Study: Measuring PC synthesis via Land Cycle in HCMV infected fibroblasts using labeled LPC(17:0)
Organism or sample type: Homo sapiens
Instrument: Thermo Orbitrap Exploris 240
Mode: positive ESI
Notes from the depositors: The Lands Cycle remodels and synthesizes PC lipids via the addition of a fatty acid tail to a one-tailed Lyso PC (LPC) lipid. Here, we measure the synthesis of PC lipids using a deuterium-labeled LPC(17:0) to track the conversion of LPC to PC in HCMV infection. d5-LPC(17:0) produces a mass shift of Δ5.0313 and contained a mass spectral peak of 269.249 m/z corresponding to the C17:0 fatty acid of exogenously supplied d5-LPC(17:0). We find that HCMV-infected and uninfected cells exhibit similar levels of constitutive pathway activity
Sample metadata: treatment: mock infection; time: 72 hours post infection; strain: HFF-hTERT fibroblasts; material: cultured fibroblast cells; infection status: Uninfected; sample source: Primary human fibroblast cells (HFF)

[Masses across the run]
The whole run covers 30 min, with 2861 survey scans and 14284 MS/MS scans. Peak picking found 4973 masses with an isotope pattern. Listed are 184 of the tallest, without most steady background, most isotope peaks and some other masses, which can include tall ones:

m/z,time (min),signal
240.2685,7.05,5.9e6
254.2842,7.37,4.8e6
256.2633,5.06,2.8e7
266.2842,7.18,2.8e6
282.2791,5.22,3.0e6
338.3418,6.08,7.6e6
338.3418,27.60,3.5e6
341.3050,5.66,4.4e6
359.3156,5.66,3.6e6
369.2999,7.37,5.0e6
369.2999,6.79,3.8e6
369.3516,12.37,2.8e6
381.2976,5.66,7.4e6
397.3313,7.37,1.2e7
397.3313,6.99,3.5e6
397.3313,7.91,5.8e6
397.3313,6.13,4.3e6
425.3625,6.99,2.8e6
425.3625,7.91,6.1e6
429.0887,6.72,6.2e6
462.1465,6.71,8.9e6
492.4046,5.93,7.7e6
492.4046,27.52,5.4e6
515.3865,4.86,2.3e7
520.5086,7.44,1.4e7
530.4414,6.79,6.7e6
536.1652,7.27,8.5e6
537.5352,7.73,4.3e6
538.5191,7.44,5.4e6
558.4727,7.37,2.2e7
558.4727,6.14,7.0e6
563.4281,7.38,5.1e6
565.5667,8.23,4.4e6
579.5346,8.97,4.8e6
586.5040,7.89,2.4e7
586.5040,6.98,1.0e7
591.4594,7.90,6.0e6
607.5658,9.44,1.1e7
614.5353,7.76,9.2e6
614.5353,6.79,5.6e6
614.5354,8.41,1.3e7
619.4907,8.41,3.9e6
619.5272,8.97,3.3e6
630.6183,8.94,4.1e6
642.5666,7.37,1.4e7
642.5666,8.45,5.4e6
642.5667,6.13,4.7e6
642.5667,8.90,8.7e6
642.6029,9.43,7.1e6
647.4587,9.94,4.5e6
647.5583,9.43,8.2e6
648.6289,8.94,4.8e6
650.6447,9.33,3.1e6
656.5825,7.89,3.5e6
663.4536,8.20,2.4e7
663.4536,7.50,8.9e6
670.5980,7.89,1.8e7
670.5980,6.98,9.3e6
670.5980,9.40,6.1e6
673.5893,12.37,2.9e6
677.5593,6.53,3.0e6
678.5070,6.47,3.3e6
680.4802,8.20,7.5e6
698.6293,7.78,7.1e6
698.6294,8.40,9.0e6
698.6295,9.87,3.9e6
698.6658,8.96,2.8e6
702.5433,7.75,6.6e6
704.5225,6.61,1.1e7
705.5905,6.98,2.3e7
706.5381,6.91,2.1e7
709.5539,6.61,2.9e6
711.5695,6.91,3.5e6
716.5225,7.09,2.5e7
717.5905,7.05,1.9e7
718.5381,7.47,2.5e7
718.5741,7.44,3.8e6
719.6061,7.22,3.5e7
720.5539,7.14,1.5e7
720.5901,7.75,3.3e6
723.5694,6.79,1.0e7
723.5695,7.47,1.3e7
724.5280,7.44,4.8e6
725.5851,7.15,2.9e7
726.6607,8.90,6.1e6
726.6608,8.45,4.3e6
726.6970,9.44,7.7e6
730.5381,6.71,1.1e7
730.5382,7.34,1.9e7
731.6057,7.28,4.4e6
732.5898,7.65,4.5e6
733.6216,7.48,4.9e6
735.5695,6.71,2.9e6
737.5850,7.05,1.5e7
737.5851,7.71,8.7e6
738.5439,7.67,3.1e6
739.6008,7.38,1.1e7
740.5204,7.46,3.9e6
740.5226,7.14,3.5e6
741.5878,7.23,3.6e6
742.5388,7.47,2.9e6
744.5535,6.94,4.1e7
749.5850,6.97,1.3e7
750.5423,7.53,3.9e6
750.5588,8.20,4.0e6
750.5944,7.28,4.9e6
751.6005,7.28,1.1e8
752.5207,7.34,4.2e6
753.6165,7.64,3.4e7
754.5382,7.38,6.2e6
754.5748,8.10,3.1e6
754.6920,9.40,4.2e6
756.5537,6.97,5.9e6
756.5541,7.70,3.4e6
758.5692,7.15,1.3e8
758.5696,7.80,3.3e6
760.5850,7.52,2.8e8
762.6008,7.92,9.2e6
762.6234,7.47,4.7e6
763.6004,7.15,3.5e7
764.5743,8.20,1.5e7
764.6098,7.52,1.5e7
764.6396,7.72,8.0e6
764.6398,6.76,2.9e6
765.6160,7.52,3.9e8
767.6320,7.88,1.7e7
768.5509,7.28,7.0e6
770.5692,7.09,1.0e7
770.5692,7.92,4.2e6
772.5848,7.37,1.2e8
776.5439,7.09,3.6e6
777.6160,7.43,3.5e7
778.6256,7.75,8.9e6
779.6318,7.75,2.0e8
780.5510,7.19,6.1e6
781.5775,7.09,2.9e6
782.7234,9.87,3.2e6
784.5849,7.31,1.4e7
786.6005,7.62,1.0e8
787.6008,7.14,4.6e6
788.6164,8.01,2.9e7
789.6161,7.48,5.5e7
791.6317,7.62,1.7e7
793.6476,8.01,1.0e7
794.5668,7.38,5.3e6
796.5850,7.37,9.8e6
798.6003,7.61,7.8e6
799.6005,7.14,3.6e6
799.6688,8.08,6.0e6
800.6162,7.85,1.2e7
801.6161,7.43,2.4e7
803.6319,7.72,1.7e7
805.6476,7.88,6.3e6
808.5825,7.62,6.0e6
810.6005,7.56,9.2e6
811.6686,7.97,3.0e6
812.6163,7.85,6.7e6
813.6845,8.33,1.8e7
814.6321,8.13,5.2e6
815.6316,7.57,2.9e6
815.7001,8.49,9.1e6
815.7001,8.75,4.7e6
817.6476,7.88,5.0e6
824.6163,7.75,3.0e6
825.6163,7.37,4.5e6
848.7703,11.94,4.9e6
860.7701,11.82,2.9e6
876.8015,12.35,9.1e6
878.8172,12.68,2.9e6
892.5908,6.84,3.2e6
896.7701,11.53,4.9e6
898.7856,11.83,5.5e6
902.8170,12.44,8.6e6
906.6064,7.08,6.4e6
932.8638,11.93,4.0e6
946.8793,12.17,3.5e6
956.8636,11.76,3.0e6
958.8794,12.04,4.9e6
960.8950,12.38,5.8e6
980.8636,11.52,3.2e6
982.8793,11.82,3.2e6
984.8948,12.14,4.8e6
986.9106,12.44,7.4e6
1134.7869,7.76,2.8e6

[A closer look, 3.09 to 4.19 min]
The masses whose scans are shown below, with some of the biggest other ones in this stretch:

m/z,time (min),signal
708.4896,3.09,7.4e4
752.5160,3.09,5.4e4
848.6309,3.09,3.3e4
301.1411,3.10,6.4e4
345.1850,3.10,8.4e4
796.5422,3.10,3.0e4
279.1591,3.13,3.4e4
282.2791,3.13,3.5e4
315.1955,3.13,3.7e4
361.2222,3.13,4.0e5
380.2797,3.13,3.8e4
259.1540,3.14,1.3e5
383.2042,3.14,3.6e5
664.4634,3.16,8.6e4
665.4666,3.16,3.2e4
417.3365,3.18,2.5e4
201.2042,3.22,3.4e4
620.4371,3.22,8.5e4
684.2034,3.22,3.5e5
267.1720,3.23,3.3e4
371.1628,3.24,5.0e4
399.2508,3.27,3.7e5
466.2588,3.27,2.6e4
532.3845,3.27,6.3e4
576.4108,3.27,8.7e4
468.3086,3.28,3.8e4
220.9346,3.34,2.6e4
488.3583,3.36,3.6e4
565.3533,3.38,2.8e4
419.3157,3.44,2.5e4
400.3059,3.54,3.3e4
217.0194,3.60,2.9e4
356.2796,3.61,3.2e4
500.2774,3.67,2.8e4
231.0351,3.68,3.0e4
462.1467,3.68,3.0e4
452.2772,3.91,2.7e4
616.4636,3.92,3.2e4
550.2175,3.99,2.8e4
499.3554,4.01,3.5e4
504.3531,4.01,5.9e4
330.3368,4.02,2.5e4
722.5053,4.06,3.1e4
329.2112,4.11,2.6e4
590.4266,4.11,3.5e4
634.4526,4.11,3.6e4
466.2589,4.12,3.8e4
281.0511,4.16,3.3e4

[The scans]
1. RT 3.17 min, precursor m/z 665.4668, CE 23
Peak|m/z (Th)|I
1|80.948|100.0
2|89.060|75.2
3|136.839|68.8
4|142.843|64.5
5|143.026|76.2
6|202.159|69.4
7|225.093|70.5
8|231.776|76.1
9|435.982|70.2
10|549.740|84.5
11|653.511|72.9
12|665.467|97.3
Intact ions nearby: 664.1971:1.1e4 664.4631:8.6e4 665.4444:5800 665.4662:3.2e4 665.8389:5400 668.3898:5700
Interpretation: Ion formula C34H66NO11+; adduct and structure open. What was isolated is the M+1 isotope of that ion.

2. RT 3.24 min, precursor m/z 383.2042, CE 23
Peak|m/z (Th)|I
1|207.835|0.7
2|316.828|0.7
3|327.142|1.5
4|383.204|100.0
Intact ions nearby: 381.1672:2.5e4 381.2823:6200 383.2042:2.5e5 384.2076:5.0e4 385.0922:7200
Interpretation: [M+Na]+ of C18H32O7, probably Tributyl citrate, CCCCOC(=O)CC(O)(CC(=O)OCCCC)C(=O)OCCCC. Estimated probability 0.90.
Annotated peaks: 383.204: precursor; 327.142: C14H24NaO7+
Candidates for C18H32O7 [M+Na]+, with the chance of each: 0.90 Tributyl citrate, CCCCOC(=O)CC(O)(CC(=O)OCCCC)C(=O)OCCCC; 0.10 none of these

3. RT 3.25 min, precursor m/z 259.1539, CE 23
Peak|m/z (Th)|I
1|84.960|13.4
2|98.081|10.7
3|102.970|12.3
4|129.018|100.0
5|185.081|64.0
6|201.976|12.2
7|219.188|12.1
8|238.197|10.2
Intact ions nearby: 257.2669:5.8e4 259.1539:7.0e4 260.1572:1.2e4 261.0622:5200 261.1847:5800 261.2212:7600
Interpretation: Ion C13H23O5+, likely [M+H]+ of C13H22O5; structure open. This scan alone may not settle the call. Estimated probability 0.86.
Annotated peaks: 185.081: C9H13O4+; 129.018: C5H5O4+
Candidates for C13H22O5 [M+H]+, with the chance of each: 0.07 dibutyl 3-oxopentanedioate, CCCCOC(=O)CC(=O)CC(=O)OCCCC; 0.04 dibutyl 2-acetylpropanedioate, CCCCOC(=O)C(C(C)=O)C(=O)OCCCC; 0.89 none of these

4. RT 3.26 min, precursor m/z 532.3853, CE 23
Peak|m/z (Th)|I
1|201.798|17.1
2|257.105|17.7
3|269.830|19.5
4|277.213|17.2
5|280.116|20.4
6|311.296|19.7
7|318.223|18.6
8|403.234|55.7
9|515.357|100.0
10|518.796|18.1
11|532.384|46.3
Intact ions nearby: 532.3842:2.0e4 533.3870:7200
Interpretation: Ion formula C28H54NO8+; adduct and structure open. This scan alone may not settle the call.

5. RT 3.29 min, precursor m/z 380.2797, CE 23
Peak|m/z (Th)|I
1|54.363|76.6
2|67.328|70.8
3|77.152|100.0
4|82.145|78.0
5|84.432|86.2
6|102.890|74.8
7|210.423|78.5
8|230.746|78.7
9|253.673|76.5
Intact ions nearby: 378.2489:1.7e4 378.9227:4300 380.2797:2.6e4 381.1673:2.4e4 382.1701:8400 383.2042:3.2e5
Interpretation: Tentative composition C22H38NO4+. This scan alone may not settle the call. Some main peaks are unassigned, so the spectrum may be mixed.

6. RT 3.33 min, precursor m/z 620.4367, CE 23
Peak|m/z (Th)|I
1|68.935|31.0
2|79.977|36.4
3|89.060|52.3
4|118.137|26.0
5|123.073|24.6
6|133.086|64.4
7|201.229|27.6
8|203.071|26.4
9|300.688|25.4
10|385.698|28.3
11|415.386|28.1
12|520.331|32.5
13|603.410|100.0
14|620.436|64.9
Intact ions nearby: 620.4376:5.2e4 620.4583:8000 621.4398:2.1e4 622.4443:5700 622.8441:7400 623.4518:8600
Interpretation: Tentative composition C32H62NO10+. This scan alone may not settle the call.

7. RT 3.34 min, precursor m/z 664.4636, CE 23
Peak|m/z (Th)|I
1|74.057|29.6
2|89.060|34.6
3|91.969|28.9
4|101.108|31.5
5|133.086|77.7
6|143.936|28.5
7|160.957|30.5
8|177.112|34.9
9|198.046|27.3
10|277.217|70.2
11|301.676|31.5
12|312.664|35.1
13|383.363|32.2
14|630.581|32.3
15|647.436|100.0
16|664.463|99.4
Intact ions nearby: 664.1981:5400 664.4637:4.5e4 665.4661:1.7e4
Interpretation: Ion C34H66NO11+, likely [M+NH4]+ of C34H62O11; structure open. This scan alone may not settle the call. Estimated probability 0.88.
Annotated peaks: 664.463: precursor; 647.436: C34H63O11+; 277.217: C18H29O2+; 177.112: C8H17O4+; 133.086: C6H13O3+; 89.060: C4H9O2+
Candidates for C34H62O11 [M+NH4]+, with the chance of each: 0.40 Oxtoxynol-10, CC(C)(C)CC(C)(C)c1ccc(OCCOCCOCCOCCOCCOCCOCCOCCOCCOCCO)cc1; 0.03 CCCCCC(C)(C)c1ccc(OCCOCCOCCOCCOCCOCCOCCOCCOCCOCCO)cc1; 0.57 none of these

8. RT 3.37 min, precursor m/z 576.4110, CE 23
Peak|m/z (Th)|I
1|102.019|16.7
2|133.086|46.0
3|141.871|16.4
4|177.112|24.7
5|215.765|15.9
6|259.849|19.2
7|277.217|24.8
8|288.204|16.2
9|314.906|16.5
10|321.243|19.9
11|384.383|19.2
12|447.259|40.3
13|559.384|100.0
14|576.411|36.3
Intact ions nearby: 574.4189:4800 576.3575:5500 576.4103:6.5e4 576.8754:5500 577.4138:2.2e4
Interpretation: Tentatively Anapoe-X-114, CC(C)(C)CC(C)(C)c1ccc(OCCOCCOCCOCCOCCOCCOCCOCCO)cc1 (C30H54O9, [M+NH4]+). Estimated probability 0.68.
Annotated peaks: 576.411: precursor; 559.384: C30H55O9+; 447.259: C22H39O9+; 384.383: C24H50NO2+; 277.217: C18H29O2+; 177.112: C8H17O4+; 133.086: C6H13O3+
Candidates for C30H54O9 [M+NH4]+, with the chance of each: 0.68 Anapoe-X-114, CC(C)(C)CC(C)(C)c1ccc(OCCOCCOCCOCCOCCOCCOCCOCCO)cc1; 0.05 CCCCCCCCc1ccc(OCCOCCOCCOCCOCCOCCOCCOCCO)cc1; 0.27 none of these

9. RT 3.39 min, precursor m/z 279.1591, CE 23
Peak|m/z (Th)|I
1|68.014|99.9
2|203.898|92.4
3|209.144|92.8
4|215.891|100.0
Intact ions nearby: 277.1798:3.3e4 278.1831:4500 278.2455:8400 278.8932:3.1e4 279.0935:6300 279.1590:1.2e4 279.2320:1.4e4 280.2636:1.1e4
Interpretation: Tentative composition C16H23O4+. This scan alone may not settle the call. The spectrum may be mixed.

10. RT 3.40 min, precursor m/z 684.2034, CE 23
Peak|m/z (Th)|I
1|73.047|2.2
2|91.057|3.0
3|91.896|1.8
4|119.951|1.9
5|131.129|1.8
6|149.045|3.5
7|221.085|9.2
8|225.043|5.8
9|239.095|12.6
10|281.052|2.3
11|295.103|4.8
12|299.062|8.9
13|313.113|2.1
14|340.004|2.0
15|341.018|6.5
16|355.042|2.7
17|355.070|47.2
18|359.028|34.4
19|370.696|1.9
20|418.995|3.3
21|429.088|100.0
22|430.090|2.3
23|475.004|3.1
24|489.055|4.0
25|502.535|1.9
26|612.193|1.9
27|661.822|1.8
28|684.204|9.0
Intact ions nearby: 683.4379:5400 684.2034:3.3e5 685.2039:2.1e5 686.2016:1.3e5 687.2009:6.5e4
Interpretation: Reads as siloxane background ion. Estimated probability 0.95.

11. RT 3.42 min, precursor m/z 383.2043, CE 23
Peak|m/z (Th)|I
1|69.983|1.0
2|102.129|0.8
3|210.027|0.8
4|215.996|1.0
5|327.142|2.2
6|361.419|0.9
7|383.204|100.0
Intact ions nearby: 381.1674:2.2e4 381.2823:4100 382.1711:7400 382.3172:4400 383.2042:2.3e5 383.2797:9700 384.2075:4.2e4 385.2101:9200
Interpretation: Ion formula C18H32NaO7+; adduct and structure open. This scan alone may not settle the call.

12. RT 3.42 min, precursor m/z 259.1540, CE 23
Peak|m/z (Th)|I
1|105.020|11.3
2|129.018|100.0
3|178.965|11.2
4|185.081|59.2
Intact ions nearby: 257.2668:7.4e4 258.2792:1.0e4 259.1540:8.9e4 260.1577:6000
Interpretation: Tentative composition C13H23O5+. Estimated probability 0.51.
Annotated peaks: 185.081: C9H13O4+; 129.018: C5H5O4+
Candidates for C13H22O5 [M+H]+, with the chance of each: 0.11 ditert-butyl 2-oxopentanedioate, CC(C)(C)OC(=O)CCC(=O)C(=O)OC(C)(C)C; 0.89 none of these

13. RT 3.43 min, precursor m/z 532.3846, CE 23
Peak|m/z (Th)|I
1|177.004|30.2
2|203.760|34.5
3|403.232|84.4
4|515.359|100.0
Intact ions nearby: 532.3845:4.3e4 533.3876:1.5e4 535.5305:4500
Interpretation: Tentative composition C28H54NO8+. Estimated probability 0.52.
Annotated peaks: 515.359: C28H51O8+; 403.232: C20H35O8+; 177.004: C5H5O7+

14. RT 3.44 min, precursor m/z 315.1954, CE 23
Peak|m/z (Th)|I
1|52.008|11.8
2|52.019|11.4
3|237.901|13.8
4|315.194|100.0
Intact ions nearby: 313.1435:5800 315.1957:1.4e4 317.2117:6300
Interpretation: Ion formula C20H27O3+; adduct and structure open. This scan alone may not settle the call.

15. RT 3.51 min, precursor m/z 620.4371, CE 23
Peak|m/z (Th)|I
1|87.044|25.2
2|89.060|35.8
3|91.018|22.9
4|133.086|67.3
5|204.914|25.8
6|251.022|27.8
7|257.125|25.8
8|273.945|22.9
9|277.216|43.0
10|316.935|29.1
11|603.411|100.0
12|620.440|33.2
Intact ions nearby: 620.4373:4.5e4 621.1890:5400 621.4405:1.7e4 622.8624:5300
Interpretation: Tentative composition C32H62NO10+. Estimated probability 0.63.
Annotated peaks: 620.440: precursor; 603.411: C32H59O10+; 277.216: C18H29O2+; 257.125: C12H19NO5+•; 133.086: C6H13O3+; 89.060: C4H9O2+; 87.044: C4H7O2+

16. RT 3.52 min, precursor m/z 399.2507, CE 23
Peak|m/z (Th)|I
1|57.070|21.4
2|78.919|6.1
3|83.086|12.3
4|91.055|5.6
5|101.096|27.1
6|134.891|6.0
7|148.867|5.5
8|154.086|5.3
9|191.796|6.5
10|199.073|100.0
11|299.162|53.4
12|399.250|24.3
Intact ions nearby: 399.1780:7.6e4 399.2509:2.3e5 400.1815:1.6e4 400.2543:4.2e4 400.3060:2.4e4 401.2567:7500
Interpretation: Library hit: Tri(butoxyethyl)phosphate; C18H39O7P; [M+H]+; CCCCOCCOP(=O)(OCCOCCCC)OCCOCCCC.
Annotated peaks: 399.250: precursor; 299.162: C12H28O6P+ (*OP(=O)(OCCOCCCC)OCCOCCCC); 199.073: C6H16O5P+; 101.096: C6H13O+ (*CCOCCCC); 83.086: C6H11+; 57.070: C4H9+ (*CCCC)

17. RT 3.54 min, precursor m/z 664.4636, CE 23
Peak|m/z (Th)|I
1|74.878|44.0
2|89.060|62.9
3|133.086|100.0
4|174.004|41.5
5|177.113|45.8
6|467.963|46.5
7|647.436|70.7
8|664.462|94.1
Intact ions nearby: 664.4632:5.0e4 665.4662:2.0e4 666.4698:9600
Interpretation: Ion formula C34H66NO11+; adduct and structure open. This scan alone may not settle the call. Estimated probability 0.93.
Annotated peaks: 664.462: precursor; 647.436: C34H63O11+; 177.113: C8H17O4+; 174.004: C5H4NO6+; 133.086: C6H13O3+; 89.060: C4H9O2+

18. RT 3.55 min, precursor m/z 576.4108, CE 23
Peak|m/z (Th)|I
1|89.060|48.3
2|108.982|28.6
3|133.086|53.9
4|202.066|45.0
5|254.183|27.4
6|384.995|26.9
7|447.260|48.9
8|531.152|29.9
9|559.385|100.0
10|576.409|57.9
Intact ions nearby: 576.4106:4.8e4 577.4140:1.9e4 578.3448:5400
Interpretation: Ion formula C30H58NO9+; adduct and structure open. This scan alone may not settle the call. Estimated probability 0.97.
Annotated peaks: 576.409: precursor; 559.385: C30H55O9+; 447.260: C22H39O9+; 202.066: C15H8N+; 133.086: C6H13O3+; 89.060: C4H9O2+

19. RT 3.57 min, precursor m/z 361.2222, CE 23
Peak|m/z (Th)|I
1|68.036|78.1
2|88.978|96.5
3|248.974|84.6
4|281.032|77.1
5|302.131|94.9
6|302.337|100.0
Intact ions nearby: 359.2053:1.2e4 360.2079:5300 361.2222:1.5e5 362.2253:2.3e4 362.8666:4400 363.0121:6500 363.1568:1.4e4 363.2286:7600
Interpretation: This mass peaks at the same time as that of scan 2, and together they fit one molecule, C18H32O7, as [M+Na]+ there and [M+H]+ here. So this ion is probably C18H33O7+.

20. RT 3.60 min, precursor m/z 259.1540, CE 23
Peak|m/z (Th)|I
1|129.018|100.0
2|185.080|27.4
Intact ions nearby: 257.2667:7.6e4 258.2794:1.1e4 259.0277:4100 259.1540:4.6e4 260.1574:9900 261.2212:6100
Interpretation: Ion C13H23O5+, likely [M+H]+ of C13H22O5; structure open. Estimated probability 0.92.
Annotated peaks: 185.080: C9H13O4+; 129.018: C5H5O4+
Candidates for C13H22O5 [M+H]+, with the chance of each: 0.08 dibutyl 3-oxopentanedioate, CCCCOC(=O)CC(=O)CC(=O)OCCCC; 0.04 dibutyl 2-acetylpropanedioate, CCCCOC(=O)C(C(C)=O)C(=O)OCCCC; 0.88 none of these

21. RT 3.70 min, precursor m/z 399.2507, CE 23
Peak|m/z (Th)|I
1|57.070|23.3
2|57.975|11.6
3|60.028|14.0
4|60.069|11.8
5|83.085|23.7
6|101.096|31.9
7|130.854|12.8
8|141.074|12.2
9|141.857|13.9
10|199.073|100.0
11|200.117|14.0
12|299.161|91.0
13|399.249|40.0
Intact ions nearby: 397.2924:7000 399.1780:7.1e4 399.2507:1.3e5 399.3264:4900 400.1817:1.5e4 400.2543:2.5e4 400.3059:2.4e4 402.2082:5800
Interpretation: Formula C18H39O7P, ion [M+H]+. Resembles Tri(butoxyethyl)phosphate (CCCCOCCOP(=O)(OCCOCCCC)OCCOCCCC) but not peak for peak; possibly an isomer.
Annotated peaks: 399.249: precursor; 299.161: C12H28O6P+; 199.073: C6H16O5P+; 101.096: C6H13O+; 83.085: C6H11+; 57.070: C4H9+

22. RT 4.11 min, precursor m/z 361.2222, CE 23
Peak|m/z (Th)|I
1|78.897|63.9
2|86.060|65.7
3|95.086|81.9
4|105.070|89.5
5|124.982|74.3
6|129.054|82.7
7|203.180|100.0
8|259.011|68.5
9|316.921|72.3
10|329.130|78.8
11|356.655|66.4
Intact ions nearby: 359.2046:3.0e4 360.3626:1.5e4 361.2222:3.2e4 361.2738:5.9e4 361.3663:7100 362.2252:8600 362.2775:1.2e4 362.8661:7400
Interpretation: This mass peaks at the same time as that of scan 2, and the two masses fit one molecule, C18H32O7, as [M+Na]+ there and [M+H]+ here. The ion is then C18H33O7+.

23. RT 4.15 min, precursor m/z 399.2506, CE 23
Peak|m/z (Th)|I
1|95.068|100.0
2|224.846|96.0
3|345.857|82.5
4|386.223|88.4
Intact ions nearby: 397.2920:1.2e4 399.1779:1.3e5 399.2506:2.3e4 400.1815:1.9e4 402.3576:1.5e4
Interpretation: Tentative composition C18H40O7P+. This scan alone may not settle the call. The spectrum may be mixed.

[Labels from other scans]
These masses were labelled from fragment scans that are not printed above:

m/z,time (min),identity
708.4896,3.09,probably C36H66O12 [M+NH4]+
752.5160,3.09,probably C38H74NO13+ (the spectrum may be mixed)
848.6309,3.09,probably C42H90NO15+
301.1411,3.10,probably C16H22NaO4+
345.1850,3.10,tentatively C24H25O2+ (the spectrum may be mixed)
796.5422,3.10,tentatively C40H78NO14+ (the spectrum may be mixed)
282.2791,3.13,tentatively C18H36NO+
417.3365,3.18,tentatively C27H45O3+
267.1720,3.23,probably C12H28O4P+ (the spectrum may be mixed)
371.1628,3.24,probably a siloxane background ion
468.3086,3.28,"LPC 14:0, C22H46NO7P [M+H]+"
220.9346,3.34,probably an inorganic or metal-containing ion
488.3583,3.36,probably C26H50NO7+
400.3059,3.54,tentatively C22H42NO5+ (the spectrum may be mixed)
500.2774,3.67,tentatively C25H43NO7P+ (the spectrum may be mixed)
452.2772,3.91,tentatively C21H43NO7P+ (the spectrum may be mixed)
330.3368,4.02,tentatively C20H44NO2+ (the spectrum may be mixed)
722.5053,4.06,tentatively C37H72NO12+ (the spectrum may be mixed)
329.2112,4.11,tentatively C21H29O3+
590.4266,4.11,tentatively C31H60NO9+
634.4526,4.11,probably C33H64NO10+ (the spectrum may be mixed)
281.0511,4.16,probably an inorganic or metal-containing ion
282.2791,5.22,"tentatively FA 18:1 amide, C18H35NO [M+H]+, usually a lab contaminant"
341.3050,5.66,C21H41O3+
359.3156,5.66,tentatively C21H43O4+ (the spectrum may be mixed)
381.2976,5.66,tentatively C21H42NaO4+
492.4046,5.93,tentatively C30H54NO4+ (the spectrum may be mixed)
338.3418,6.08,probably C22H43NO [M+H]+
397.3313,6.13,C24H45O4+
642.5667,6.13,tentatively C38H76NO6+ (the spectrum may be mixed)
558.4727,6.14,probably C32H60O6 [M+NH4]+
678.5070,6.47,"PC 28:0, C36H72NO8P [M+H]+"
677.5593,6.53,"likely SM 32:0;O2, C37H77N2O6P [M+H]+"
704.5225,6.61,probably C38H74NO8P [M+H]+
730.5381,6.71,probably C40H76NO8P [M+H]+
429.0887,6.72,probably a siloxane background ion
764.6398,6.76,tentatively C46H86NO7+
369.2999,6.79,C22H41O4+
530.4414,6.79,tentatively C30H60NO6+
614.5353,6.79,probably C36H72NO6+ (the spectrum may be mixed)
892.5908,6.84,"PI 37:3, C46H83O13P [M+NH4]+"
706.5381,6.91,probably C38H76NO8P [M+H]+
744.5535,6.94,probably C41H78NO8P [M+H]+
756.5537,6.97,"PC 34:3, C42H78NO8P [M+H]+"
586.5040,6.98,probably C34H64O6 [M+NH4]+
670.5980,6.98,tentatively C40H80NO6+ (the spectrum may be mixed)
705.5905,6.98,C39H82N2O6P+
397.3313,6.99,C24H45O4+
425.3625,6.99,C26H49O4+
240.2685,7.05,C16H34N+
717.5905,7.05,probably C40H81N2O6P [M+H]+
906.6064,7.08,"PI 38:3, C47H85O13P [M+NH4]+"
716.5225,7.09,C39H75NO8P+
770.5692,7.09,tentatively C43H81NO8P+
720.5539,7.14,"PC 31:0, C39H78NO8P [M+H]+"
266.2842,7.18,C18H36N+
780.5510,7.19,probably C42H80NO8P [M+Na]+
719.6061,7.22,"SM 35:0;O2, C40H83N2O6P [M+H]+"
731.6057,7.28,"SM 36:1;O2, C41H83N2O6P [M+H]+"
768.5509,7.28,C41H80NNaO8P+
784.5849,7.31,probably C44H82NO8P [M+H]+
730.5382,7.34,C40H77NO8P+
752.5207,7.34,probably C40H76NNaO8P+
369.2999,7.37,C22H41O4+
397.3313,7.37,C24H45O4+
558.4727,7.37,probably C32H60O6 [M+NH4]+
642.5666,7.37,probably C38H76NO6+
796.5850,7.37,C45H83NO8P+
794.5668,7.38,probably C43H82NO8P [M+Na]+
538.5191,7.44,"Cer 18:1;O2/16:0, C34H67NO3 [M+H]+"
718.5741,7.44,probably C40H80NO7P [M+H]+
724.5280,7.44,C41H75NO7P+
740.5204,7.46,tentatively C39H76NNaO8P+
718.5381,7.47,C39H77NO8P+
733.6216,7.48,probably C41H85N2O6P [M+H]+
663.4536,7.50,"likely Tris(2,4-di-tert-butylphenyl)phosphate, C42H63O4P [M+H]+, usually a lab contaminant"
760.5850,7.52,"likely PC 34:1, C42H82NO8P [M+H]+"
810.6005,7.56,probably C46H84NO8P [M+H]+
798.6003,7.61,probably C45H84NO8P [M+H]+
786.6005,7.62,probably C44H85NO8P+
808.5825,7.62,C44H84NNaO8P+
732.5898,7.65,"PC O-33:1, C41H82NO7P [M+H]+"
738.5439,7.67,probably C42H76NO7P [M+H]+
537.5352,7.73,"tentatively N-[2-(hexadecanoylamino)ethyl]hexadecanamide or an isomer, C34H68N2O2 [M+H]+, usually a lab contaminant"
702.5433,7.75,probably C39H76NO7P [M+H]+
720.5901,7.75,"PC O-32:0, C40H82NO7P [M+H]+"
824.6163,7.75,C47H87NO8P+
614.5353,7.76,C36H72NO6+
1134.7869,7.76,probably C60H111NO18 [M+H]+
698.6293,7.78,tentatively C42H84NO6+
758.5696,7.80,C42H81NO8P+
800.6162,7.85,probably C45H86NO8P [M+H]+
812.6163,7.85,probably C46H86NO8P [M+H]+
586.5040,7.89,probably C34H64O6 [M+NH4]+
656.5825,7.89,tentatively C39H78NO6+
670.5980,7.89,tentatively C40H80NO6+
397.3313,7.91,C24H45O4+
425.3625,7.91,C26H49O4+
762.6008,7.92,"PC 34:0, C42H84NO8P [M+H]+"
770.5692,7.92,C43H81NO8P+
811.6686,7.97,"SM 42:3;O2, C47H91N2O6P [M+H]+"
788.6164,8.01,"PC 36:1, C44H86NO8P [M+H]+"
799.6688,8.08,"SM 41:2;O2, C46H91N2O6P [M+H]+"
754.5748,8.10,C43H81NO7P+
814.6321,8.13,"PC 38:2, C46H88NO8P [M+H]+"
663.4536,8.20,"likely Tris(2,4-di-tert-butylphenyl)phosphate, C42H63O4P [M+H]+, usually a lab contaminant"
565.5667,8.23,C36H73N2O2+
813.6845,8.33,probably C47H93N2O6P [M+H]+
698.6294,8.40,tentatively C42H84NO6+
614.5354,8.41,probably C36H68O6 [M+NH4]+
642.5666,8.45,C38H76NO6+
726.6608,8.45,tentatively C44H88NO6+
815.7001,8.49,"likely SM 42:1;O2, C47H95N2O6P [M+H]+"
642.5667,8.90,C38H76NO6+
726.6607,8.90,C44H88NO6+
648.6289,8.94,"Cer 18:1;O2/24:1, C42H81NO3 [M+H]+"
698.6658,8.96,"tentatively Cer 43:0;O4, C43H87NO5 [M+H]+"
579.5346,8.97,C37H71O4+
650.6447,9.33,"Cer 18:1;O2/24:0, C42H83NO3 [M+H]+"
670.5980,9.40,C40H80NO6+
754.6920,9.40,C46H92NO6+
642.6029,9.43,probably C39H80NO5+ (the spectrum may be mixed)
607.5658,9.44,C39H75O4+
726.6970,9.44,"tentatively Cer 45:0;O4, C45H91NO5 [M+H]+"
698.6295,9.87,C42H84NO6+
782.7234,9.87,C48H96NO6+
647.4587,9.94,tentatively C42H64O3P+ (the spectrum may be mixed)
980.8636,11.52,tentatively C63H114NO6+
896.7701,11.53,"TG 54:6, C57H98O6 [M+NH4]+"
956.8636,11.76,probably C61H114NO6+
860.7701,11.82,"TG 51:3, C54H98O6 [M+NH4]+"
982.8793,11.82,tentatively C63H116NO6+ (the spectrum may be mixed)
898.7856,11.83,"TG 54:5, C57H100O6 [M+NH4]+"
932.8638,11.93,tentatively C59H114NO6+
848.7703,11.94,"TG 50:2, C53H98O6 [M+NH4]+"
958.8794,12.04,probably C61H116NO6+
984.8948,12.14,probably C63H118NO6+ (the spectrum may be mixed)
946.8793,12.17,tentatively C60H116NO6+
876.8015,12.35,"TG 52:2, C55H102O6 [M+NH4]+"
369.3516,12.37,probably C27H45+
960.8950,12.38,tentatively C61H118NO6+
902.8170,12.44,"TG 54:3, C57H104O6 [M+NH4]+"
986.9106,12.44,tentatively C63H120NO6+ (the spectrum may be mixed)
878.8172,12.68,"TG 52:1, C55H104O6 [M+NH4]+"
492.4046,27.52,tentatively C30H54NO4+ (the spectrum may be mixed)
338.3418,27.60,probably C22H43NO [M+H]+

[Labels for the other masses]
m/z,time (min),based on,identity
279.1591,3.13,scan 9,tentatively C16H23O4+ (the spectrum may be mixed)
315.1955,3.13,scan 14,probably C20H27O3+
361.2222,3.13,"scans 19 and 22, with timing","probably [M+H]+ of the molecule that gives 383.2042 (likely Tributyl citrate), usually a lab contaminant"
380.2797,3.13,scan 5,tentatively C22H38NO4+ (the spectrum may be mixed)
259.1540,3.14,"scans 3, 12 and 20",probably C13H22O5 [M+H]+
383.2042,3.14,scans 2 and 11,"likely Tributyl citrate, C18H32O7 [M+Na]+, usually a lab contaminant"
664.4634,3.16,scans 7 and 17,probably C34H62O11 [M+NH4]+
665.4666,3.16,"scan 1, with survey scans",probably an isotope peak of 664.4634
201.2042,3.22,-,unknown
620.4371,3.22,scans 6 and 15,tentatively C32H62NO10+
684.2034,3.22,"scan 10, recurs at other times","probably a siloxane background ion (perhaps background, or a peak's tail)"
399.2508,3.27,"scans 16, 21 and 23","putatively Tri(butoxyethyl)phosphate, C18H39O7P [M+H]+, usually a lab contaminant"
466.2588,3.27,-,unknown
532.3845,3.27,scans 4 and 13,probably C28H54NO8+
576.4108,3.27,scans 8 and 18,"tentatively Anapoe-X-114, C30H54O9 [M+NH4]+, usually a lab contaminant"
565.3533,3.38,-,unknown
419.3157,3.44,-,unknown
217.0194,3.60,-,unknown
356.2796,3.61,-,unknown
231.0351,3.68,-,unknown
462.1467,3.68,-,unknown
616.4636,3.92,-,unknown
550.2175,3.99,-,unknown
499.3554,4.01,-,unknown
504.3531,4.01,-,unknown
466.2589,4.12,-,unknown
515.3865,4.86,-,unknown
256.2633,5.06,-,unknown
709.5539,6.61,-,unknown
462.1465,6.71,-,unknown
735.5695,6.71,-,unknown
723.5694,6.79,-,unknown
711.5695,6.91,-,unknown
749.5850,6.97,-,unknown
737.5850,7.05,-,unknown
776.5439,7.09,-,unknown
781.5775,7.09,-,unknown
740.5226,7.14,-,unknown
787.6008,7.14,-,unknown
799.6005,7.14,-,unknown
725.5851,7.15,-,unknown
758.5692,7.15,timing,probably [M+H]+ of the molecule that gives 780.5510 (C42H80NO8P)
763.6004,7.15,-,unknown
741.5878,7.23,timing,probably [M+Na]+ of the molecule that gives 719.6061 (SM 35:0;O2)
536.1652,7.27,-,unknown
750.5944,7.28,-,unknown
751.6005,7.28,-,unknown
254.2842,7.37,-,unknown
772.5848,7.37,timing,probably [M+H]+ of the molecule that gives 794.5668 (C43H82NO8P)
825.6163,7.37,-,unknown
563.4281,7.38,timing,probably [M+Na]+ of the molecule that gives 558.4727 (C32H60O6)
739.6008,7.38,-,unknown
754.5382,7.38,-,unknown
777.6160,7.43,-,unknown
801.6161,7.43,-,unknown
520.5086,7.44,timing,probably [M+H-H2O]+ of the molecule that gives 538.5191 (Cer 18:1;O2/16:0)
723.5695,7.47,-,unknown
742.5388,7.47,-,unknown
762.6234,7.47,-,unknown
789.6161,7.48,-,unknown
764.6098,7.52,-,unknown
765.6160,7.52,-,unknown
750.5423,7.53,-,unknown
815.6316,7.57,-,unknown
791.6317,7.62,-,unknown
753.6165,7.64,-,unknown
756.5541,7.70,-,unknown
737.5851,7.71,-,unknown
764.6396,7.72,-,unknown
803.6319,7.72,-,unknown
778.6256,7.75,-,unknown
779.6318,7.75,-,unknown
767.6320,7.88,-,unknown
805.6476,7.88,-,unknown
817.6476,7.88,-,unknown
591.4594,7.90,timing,probably [M+Na]+ of the molecule that gives 586.5040 (C34H64O6)
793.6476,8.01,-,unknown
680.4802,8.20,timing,"probably [M+NH4]+ of the molecule that gives 663.4536 (likely Tris(2,4-di-tert-butylphenyl)phosphate), usually a lab contaminant"
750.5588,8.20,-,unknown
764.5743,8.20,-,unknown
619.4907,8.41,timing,probably [M+Na]+ of the molecule that gives 614.5354 (C36H68O6)
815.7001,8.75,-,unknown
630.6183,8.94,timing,probably [M+H-H2O]+ of the molecule that gives 648.6289 (Cer 18:1;O2/24:1)
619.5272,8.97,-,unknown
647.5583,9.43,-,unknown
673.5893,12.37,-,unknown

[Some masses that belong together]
- At 3.14 min, 2 masses probably come from one molecule, likely Tributyl citrate (C18H32O7), usually a lab contaminant: 383.2042 [M+Na]+ and 361.2222 [M+H]+.
- At 7.19 min, 2 masses probably come from one molecule, C42H80NO8P: 780.5510 [M+Na]+ and 758.5692 [M+H]+.
- At 7.22 min, 2 masses probably come from one molecule, SM 35:0;O2 (C40H83N2O6P): 719.6061 [M+H]+ and 741.5878 [M+Na]+.
- At 7.37 min, 2 masses probably come from one molecule, C32H60O6: 558.4727 [M+NH4]+ and 563.4281 [M+Na]+.
- At 7.38 min, 2 masses probably come from one molecule, C43H82NO8P: 794.5668 [M+Na]+ and 772.5848 [M+H]+.
- At 7.44 min, 2 masses probably come from one molecule, Cer 18:1;O2/16:0 (C34H67NO3): 538.5191 [M+H]+ and 520.5086 [M+H-H2O]+.
- At 7.89 min, 2 masses probably come from one molecule, C34H64O6: 586.5040 [M+NH4]+ and 591.4594 [M+Na]+.
- At 8.20 min, 2 masses probably come from one molecule, likely Tris(2,4-di-tert-butylphenyl)phosphate (C42H63O4P), usually a lab contaminant: 663.4536 [M+H]+ and 680.4802 [M+NH4]+.
- At 8.41 min, 2 masses probably come from one molecule, C36H68O6: 614.5354 [M+NH4]+ and 619.4907 [M+Na]+.
- At 8.94 min, 2 masses probably come from one molecule, Cer 18:1;O2/24:1 (C42H81NO3): 648.6289 [M+H]+ and 630.6183 [M+H-H2O]+.